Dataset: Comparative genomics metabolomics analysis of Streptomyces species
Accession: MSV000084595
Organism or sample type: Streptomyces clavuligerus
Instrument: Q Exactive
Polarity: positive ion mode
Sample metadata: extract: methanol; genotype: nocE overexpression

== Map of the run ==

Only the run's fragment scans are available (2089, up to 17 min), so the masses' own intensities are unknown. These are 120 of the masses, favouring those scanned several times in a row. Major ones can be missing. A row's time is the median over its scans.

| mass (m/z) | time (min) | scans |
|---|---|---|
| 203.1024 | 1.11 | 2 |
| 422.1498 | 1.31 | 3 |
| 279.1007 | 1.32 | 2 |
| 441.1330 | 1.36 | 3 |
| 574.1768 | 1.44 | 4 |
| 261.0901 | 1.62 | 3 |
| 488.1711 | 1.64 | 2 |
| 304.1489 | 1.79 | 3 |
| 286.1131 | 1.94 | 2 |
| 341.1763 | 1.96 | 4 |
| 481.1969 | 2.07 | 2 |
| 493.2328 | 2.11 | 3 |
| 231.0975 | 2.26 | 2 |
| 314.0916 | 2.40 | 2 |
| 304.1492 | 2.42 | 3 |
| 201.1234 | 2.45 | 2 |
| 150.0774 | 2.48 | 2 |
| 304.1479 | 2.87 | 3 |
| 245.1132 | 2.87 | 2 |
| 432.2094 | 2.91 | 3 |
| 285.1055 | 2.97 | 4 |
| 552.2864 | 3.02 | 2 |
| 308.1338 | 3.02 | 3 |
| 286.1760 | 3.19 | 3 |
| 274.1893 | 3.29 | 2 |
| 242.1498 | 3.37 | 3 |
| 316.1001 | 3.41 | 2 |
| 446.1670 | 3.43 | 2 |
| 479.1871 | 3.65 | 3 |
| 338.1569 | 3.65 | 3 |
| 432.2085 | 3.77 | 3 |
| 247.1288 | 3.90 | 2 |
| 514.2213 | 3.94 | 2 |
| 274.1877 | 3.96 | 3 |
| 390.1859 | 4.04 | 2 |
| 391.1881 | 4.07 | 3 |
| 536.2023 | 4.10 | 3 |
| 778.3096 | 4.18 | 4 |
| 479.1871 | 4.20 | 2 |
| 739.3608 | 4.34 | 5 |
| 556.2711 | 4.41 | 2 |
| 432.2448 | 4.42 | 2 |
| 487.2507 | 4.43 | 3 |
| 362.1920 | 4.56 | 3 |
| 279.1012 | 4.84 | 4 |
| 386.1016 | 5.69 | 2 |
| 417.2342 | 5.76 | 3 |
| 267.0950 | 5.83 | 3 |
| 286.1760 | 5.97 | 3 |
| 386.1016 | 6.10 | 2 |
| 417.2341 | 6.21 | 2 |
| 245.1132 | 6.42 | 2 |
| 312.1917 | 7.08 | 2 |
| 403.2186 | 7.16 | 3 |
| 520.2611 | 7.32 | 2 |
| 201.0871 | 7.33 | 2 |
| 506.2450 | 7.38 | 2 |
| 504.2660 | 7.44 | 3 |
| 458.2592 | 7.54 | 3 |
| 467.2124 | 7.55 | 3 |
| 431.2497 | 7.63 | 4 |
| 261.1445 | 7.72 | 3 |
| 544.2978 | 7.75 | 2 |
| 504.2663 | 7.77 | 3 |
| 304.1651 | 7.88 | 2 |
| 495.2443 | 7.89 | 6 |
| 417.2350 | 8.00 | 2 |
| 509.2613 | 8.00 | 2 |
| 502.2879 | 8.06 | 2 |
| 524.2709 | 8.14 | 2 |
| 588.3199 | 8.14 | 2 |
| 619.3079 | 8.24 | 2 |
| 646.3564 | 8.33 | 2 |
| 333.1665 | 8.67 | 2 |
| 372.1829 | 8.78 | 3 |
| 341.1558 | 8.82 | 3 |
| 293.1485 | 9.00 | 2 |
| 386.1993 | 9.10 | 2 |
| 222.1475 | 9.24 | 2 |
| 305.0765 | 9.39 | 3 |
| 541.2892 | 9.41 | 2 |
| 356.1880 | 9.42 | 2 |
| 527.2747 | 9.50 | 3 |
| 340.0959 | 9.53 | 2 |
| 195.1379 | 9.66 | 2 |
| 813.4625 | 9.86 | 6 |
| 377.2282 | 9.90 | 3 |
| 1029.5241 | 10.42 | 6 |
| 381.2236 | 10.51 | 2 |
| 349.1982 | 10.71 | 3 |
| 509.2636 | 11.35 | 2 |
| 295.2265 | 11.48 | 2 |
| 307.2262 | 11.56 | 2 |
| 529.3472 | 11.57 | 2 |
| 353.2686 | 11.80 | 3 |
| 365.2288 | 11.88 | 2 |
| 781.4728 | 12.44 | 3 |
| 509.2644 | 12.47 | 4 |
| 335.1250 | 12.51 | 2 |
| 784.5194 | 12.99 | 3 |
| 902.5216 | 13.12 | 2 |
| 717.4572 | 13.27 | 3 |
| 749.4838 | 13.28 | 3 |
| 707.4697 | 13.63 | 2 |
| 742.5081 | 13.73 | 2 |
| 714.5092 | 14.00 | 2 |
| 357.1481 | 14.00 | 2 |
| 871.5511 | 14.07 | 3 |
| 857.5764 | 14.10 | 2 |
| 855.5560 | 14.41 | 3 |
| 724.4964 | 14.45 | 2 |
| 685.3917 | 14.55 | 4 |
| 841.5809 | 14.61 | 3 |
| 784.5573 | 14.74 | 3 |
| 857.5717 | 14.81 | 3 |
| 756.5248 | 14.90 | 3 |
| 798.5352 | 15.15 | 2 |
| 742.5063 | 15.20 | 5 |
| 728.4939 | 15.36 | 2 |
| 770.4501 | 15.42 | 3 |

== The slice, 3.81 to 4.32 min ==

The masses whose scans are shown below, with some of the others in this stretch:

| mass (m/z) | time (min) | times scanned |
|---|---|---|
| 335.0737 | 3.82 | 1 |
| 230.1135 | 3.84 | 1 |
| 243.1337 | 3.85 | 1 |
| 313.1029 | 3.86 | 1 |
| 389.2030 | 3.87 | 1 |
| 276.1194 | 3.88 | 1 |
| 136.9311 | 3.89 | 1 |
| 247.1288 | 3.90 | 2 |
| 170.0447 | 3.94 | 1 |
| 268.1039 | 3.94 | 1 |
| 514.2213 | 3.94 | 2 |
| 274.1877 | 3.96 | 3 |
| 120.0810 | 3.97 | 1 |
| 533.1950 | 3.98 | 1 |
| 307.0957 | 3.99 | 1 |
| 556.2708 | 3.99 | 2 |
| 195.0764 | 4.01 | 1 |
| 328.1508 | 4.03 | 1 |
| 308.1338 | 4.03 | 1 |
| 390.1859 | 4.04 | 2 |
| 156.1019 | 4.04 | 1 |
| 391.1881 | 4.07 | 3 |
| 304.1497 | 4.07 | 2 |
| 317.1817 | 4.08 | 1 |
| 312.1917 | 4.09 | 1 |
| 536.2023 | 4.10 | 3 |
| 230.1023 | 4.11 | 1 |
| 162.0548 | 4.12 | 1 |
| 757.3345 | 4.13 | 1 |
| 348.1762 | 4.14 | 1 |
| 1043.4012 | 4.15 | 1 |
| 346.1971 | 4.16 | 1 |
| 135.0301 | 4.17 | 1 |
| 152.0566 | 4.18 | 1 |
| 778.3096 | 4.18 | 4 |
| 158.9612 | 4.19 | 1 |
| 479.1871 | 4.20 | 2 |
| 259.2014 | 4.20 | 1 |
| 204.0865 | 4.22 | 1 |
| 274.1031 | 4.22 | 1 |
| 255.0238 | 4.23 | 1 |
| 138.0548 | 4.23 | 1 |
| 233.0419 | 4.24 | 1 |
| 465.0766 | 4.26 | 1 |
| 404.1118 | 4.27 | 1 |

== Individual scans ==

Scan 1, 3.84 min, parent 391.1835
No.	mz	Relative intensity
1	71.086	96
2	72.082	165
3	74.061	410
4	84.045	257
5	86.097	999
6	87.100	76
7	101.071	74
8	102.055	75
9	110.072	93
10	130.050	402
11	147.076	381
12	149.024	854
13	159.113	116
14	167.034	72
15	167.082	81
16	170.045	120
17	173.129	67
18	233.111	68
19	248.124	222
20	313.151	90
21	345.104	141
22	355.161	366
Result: By mass alone: 147.076 C5H11N2O3+, 130.050 C5H8NO3+, 86.097 C5H12N+, 84.045 C4H6NO+, 74.061 C3H8NO+. Possible markers: 86.097 (leucine or isoleucine immonium), 84.045 (glutamate or glutamine fragment).

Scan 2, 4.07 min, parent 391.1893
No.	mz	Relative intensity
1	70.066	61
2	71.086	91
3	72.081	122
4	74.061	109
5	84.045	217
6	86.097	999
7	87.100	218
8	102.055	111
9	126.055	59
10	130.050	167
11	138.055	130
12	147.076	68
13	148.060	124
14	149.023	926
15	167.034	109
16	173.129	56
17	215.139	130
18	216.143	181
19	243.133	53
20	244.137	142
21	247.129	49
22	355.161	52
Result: Tentative composition C16H28N3O8+. The selected precursor is its M+1 isotope peak.

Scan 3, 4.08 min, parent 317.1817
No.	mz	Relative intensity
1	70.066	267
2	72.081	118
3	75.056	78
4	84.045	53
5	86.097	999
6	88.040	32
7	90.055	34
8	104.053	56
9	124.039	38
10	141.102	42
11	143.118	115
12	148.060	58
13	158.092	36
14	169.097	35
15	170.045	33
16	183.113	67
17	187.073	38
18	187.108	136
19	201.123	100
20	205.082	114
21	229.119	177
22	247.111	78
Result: Ion C13H25N4O5+, likely [M+H]+ of C13H24N4O5; structure open. Class: Carboxylic acids and derivatives.

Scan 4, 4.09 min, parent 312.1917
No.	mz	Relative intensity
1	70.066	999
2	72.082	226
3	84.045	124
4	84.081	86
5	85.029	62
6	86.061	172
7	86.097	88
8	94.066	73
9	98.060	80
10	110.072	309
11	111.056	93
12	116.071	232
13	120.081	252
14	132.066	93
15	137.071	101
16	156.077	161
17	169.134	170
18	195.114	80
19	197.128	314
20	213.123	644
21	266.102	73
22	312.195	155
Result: Tentatively Val-pro-pro, CC(C)C(N)C(=O)N1CCCC1C(=O)N1CCCC1C(=O)O or a related isomer (C15H25N3O4, [M+H]+). Class: Polypeptides.

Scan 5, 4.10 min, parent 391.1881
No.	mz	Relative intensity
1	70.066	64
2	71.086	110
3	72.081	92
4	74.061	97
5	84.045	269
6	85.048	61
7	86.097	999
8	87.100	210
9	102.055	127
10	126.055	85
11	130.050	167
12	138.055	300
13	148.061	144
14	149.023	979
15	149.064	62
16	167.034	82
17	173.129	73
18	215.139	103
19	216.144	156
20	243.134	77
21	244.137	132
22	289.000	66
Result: By mass alone: 148.061 C5H10NO4+, 138.055 C7H8NO2+, 130.050 C5H8NO3+, 86.097 C5H12N+, 84.045 C4H6NO+. Possible markers: 86.097 (leucine or isoleucine immonium), 84.045 (glutamate or glutamine fragment).

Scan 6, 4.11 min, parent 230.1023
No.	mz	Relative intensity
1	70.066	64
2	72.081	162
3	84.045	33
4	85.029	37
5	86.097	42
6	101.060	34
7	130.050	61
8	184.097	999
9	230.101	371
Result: Ion C10H16NO5+, likely [M+H]+ of C10H15NO5; structure open. Class: Carboxylic acids and derivatives.
Candidates for C10H15NO5 [M+H]+, with the chance of each:
CC(C)C(C(=O)O)N1C(=O)CCC1C(=O)O (in silico): 0.16
CC(C)C(C(=O)O)N1CC(C(=O)O)CC1=O: 0.05
something else: 0.79

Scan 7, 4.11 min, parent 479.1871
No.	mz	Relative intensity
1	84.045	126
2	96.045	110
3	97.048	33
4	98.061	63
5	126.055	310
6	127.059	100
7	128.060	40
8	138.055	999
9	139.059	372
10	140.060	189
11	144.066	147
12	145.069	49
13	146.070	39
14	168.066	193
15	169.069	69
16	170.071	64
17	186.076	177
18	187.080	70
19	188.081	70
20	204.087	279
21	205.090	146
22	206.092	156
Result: [M+H-H2O]+ of C19H32N2O13; probably (NAG)(NAM)-None, CC(=O)NC1C(OC2C(CO)OC(O)C(NC(C)=O)C2OC(C)C(=O)O)OC(CO)C(O)C1O or a near isomer.
Candidates, with the chance of each:
(NAG)(NAM)-None, CC(=O)NC1C(OC2C(CO)OC(O)C(NC(C)=O)C2OC(C)C(=O)O)OC(CO)C(O)C1O as [M+H-H2O]+: 0.12
(NAG)(anNAM)-None, CC(=O)NC1C(OC2C3COC(O3)C(NC(C)=O)C2OC(C)C(=O)O)OC(CO)C(O)C1O as [M+H]+: 0.04
something else: 0.84

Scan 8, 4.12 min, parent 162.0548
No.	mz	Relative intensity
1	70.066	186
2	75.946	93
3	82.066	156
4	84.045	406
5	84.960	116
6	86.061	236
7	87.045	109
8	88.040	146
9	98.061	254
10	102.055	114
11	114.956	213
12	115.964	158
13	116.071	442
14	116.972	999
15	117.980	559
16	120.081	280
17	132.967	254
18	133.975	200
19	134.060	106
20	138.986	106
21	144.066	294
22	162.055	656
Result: Neutral losses: CO to 134.060. Ion formula C9H8NO2+; adduct and structure open. A better scan would help confirm this. Much of the strong signal is not assigned to this ion.

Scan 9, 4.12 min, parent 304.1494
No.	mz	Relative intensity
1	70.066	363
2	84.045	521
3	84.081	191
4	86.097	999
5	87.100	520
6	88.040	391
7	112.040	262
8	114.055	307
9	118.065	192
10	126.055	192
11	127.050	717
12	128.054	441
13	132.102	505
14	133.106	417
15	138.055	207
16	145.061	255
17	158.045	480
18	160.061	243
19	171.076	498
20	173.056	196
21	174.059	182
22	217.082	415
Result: Tentative composition C12H22N3O6+. A better scan would help confirm this.
Candidates for C12H21N3O6 [M+H]+, with the chance of each:
Asp-Gly-Ile, CCC(C)C(NC(=O)CNC(=O)C(N)CC(=O)O)C(=O)O: 0.09
Asp-Gly-Leu, CC(C)CC(NC(=O)CNC(=O)C(N)CC(=O)O)C(=O)O: 0.08
Gly-Asp-Ile, CCC(C)C(NC(=O)C(CC(=O)O)NC(=O)CN)C(=O)O: 0.07
Gly-Asp-Leu, CC(C)CC(NC(=O)C(CC(=O)O)NC(=O)CN)C(=O)O: 0.04
something else: 0.72

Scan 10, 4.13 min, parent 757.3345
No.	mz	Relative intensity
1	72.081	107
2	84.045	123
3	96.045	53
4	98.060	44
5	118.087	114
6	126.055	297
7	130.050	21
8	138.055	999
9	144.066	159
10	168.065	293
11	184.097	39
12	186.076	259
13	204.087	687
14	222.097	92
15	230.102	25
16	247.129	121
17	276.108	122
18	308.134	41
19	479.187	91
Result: By mass alone: 168.065 C8H10NO3+, 144.066 C6H10NO3+, 138.055 C7H8NO2+, 126.055 C6H8NO2+, 84.045 C4H6NO+.

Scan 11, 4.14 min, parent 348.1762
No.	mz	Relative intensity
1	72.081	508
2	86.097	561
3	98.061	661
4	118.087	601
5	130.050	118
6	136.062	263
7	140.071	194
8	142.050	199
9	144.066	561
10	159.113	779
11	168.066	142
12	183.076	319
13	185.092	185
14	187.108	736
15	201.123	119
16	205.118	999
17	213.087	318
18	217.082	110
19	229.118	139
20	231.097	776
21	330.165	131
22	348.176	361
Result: Tentatively CC(C)C(NC(=O)C(CO)NC(=O)CCCC(N)C(=O)O)C(=O)O or a related isomer (C14H25N3O7, [M+H]+).

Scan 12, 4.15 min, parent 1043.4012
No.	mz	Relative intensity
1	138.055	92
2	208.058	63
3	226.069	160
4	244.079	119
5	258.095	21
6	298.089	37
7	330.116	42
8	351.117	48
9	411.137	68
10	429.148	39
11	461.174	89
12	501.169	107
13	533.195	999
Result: Tentative composition C40H68N4NaO26+. Another ion of the same compound would help confirm this. Much of the strong signal is not assigned to this ion.

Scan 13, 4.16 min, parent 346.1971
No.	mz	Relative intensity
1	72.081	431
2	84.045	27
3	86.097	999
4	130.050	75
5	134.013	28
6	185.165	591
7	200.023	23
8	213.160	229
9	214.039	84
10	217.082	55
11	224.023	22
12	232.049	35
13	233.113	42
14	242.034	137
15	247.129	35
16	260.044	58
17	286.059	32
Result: Ion C15H28N3O6+, likely [M+H]+ of C15H27N3O6; structure open.

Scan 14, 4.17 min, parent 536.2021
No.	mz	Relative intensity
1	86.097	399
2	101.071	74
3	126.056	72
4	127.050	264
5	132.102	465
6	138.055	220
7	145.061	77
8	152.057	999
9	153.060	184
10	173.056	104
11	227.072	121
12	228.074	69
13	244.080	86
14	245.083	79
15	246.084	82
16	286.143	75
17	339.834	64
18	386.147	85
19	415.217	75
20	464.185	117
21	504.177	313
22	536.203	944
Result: Neutral losses: CH4O to 504.177. By mass alone: 173.056 C6H9N2O4+, 138.055 C7H8NO2+, 132.102 C6H14NO2+, 127.050 C5H7N2O2+, 86.097 C5H12N+. Possible markers: 86.097 (leucine or isoleucine immonium).

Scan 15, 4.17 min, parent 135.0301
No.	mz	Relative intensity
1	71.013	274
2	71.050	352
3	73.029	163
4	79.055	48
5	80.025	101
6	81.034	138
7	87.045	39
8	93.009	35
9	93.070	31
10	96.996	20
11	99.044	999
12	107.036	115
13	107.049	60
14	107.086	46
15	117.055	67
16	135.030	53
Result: Neutral losses: CO to 107.036. Tentative composition C5H3N4O+. Another ion of the same compound would help confirm this. Much of the strong signal is not assigned to this ion.

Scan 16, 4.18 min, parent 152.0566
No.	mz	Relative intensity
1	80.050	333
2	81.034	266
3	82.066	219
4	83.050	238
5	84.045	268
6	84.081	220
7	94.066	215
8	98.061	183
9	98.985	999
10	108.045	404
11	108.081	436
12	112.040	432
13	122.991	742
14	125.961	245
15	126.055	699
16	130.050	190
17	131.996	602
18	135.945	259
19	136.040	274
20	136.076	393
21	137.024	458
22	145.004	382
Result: Ion formula C5H6N5O+; adduct and structure open. A better scan would help confirm this. Much of the strong signal is not assigned to this ion.

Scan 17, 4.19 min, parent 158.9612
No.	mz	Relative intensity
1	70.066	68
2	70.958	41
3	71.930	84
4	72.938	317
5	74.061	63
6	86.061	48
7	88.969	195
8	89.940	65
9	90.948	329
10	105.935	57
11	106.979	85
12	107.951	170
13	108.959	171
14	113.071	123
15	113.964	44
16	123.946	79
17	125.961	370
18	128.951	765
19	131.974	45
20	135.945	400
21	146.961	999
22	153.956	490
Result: Likely inorganic or metal-containing ion.

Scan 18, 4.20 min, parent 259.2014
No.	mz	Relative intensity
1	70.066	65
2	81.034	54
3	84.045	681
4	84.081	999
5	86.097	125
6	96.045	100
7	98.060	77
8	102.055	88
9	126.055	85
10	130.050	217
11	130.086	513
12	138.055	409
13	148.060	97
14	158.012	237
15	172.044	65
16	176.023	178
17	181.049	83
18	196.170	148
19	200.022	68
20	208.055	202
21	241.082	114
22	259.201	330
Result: Tentative composition C13H27N2O3+. Class: Carboxylic acids and derivatives.

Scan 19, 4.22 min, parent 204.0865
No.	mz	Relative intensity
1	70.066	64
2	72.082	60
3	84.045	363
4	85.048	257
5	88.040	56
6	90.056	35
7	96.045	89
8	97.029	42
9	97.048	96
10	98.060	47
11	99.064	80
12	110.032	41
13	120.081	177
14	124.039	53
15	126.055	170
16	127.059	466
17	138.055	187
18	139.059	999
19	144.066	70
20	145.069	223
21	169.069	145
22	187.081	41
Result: Ion formula C8H14NO5+; adduct and structure open.

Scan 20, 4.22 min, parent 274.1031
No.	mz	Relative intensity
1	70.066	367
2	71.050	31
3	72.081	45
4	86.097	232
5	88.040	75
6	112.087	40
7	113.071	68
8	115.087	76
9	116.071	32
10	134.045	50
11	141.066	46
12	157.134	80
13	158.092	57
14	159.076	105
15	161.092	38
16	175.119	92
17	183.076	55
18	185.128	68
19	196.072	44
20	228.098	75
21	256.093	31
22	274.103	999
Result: Tentative composition C10H16N3O6+.

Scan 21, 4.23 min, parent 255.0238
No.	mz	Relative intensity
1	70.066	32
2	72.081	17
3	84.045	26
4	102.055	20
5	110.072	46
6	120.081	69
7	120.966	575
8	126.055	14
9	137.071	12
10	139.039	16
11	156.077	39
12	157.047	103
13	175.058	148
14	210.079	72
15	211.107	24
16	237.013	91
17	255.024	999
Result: Neutral losses: H2O to 237.013, HPO3 to 175.058, H3PO4 to 157.047. Ranked ion formulas (unconfirmed): C5H13NaO8P+ 0.30.

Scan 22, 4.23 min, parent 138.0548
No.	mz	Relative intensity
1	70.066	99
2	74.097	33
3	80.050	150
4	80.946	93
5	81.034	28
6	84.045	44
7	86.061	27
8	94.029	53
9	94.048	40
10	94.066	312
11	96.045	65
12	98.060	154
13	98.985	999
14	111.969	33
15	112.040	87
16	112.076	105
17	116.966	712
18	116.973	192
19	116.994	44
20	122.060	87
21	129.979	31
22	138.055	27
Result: Neutral losses: CO2 to 94.066. Ion formula C7H8NO2+; adduct and structure open. Much of the strong signal is not assigned to this ion.

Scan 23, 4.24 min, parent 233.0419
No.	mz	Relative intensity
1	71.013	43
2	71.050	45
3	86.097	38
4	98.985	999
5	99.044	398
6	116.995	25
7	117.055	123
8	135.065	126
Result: Ion C5H14O8P+, likely [M+H]+ of C5H13O8P; structure open.
Candidates for C5H13O8P [M+H]+, with the chance of each:
Xylitol 5-phosphate, O=P(O)(O)OCC(O)C(O)C(O)CO: 0.44
something else: 0.56

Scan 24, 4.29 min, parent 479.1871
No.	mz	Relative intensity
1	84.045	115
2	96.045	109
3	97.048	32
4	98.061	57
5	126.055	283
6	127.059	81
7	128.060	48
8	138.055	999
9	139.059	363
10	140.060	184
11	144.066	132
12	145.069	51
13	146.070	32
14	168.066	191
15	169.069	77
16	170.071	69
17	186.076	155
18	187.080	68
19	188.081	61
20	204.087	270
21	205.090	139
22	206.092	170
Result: [M+H-H2O]+ of C19H32N2O13; probably (NAG)(NAM)-None, CC(=O)NC1C(OC2C(CO)OC(O)C(NC(C)=O)C2OC(C)C(=O)O)OC(CO)C(O)C1O or a near isomer. Class: Organooxygen compounds.
Candidates, with the chance of each:
(NAG)(NAM)-None, CC(=O)NC1C(OC2C(CO)OC(O)C(NC(C)=O)C2OC(C)C(=O)O)OC(CO)C(O)C1O as [M+H-H2O]+: 0.12
(NAG)(anNAM)-None, CC(=O)NC1C(OC2C3COC(O3)C(NC(C)=O)C2OC(C)C(=O)O)OC(CO)C(O)C1O as [M+H]+: 0.04
something else: 0.84

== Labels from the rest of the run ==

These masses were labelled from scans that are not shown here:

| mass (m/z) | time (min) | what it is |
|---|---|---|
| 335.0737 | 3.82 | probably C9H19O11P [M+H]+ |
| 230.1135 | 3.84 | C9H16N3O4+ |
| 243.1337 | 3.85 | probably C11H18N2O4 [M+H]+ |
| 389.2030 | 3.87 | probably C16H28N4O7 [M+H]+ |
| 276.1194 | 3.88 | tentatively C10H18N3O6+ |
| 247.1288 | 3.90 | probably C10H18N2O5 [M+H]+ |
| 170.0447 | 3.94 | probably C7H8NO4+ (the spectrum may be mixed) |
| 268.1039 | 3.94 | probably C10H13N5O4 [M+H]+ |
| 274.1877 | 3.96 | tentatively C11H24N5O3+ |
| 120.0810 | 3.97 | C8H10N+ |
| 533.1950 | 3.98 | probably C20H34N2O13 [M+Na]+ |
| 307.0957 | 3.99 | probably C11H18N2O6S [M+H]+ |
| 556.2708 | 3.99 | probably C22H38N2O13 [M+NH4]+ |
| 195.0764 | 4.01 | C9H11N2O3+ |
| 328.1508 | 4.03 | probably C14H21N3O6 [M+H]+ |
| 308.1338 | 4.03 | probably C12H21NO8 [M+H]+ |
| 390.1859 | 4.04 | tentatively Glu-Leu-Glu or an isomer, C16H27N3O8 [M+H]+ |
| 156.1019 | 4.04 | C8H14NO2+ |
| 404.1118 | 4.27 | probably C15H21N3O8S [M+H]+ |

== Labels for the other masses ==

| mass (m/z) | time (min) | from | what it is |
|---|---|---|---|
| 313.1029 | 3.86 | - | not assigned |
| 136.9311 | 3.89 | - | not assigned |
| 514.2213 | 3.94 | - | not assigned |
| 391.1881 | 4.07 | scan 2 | perhaps an isotope peak of C16H28N3O8+ |
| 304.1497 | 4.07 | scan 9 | tentatively C12H22N3O6+ |
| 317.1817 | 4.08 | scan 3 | probably C13H24N4O5 [M+H]+ |
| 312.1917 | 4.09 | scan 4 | tentatively Val-pro-pro or an isomer, C15H25N3O4 [M+H]+ |
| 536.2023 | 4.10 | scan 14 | not assigned |
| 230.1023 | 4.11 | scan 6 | probably C10H15NO5 [M+H]+ |
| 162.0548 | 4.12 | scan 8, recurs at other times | probably C9H8NO2+ (the spectrum may be mixed) (perhaps background, or a peak's tail) |
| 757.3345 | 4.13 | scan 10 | not assigned |
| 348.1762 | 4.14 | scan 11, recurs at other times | tentatively CC(C)C(NC(=O)C(CO)NC(=O)CCCC(N)C(=O)O)C(=O)O or an isomer, C14H25N3O7 [M+H]+ (perhaps background, or a peak's tail) |
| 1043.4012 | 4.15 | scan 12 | tentatively C40H68N4NaO26+ (the spectrum may be mixed) |
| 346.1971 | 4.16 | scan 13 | probably C15H27N3O6 [M+H]+ |
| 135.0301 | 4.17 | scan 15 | tentatively C5H3N4O+ (the spectrum may be mixed) |
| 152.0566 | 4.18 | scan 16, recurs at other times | probably C5H6N5O+ (the spectrum may be mixed) (perhaps background, or a peak's tail) |
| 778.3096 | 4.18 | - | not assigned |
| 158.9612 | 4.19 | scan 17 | probably an inorganic or metal-containing ion |
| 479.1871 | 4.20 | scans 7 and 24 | likely (NAG)(NAM)-None or an isomer, C19H32N2O13 [M+H-H2O]+ |
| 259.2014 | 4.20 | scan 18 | tentatively C13H27N2O3+ |
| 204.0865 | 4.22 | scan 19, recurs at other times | probably C8H14NO5+ (perhaps background, or a peak's tail) |
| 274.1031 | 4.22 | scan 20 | tentatively C10H16N3O6+ |
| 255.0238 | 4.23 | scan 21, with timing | probably [M+Na]+ of the molecule that gives 233.0419 (C5H13O8P) |
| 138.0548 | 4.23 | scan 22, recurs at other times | probably C7H8NO2+ (the spectrum may be mixed) (perhaps background, or a peak's tail) |
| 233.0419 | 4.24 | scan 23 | probably C5H13O8P [M+H]+ |
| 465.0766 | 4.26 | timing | probably [2M+H]+ of the molecule that gives 233.0419 (C5H13O8P) |

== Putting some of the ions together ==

- At 4.24 min, 3 masses probably come from one molecule, C5H13O8P: 233.0419 [M+H]+, 255.0238 [M+Na]+ and 465.0766 [2M+H]+.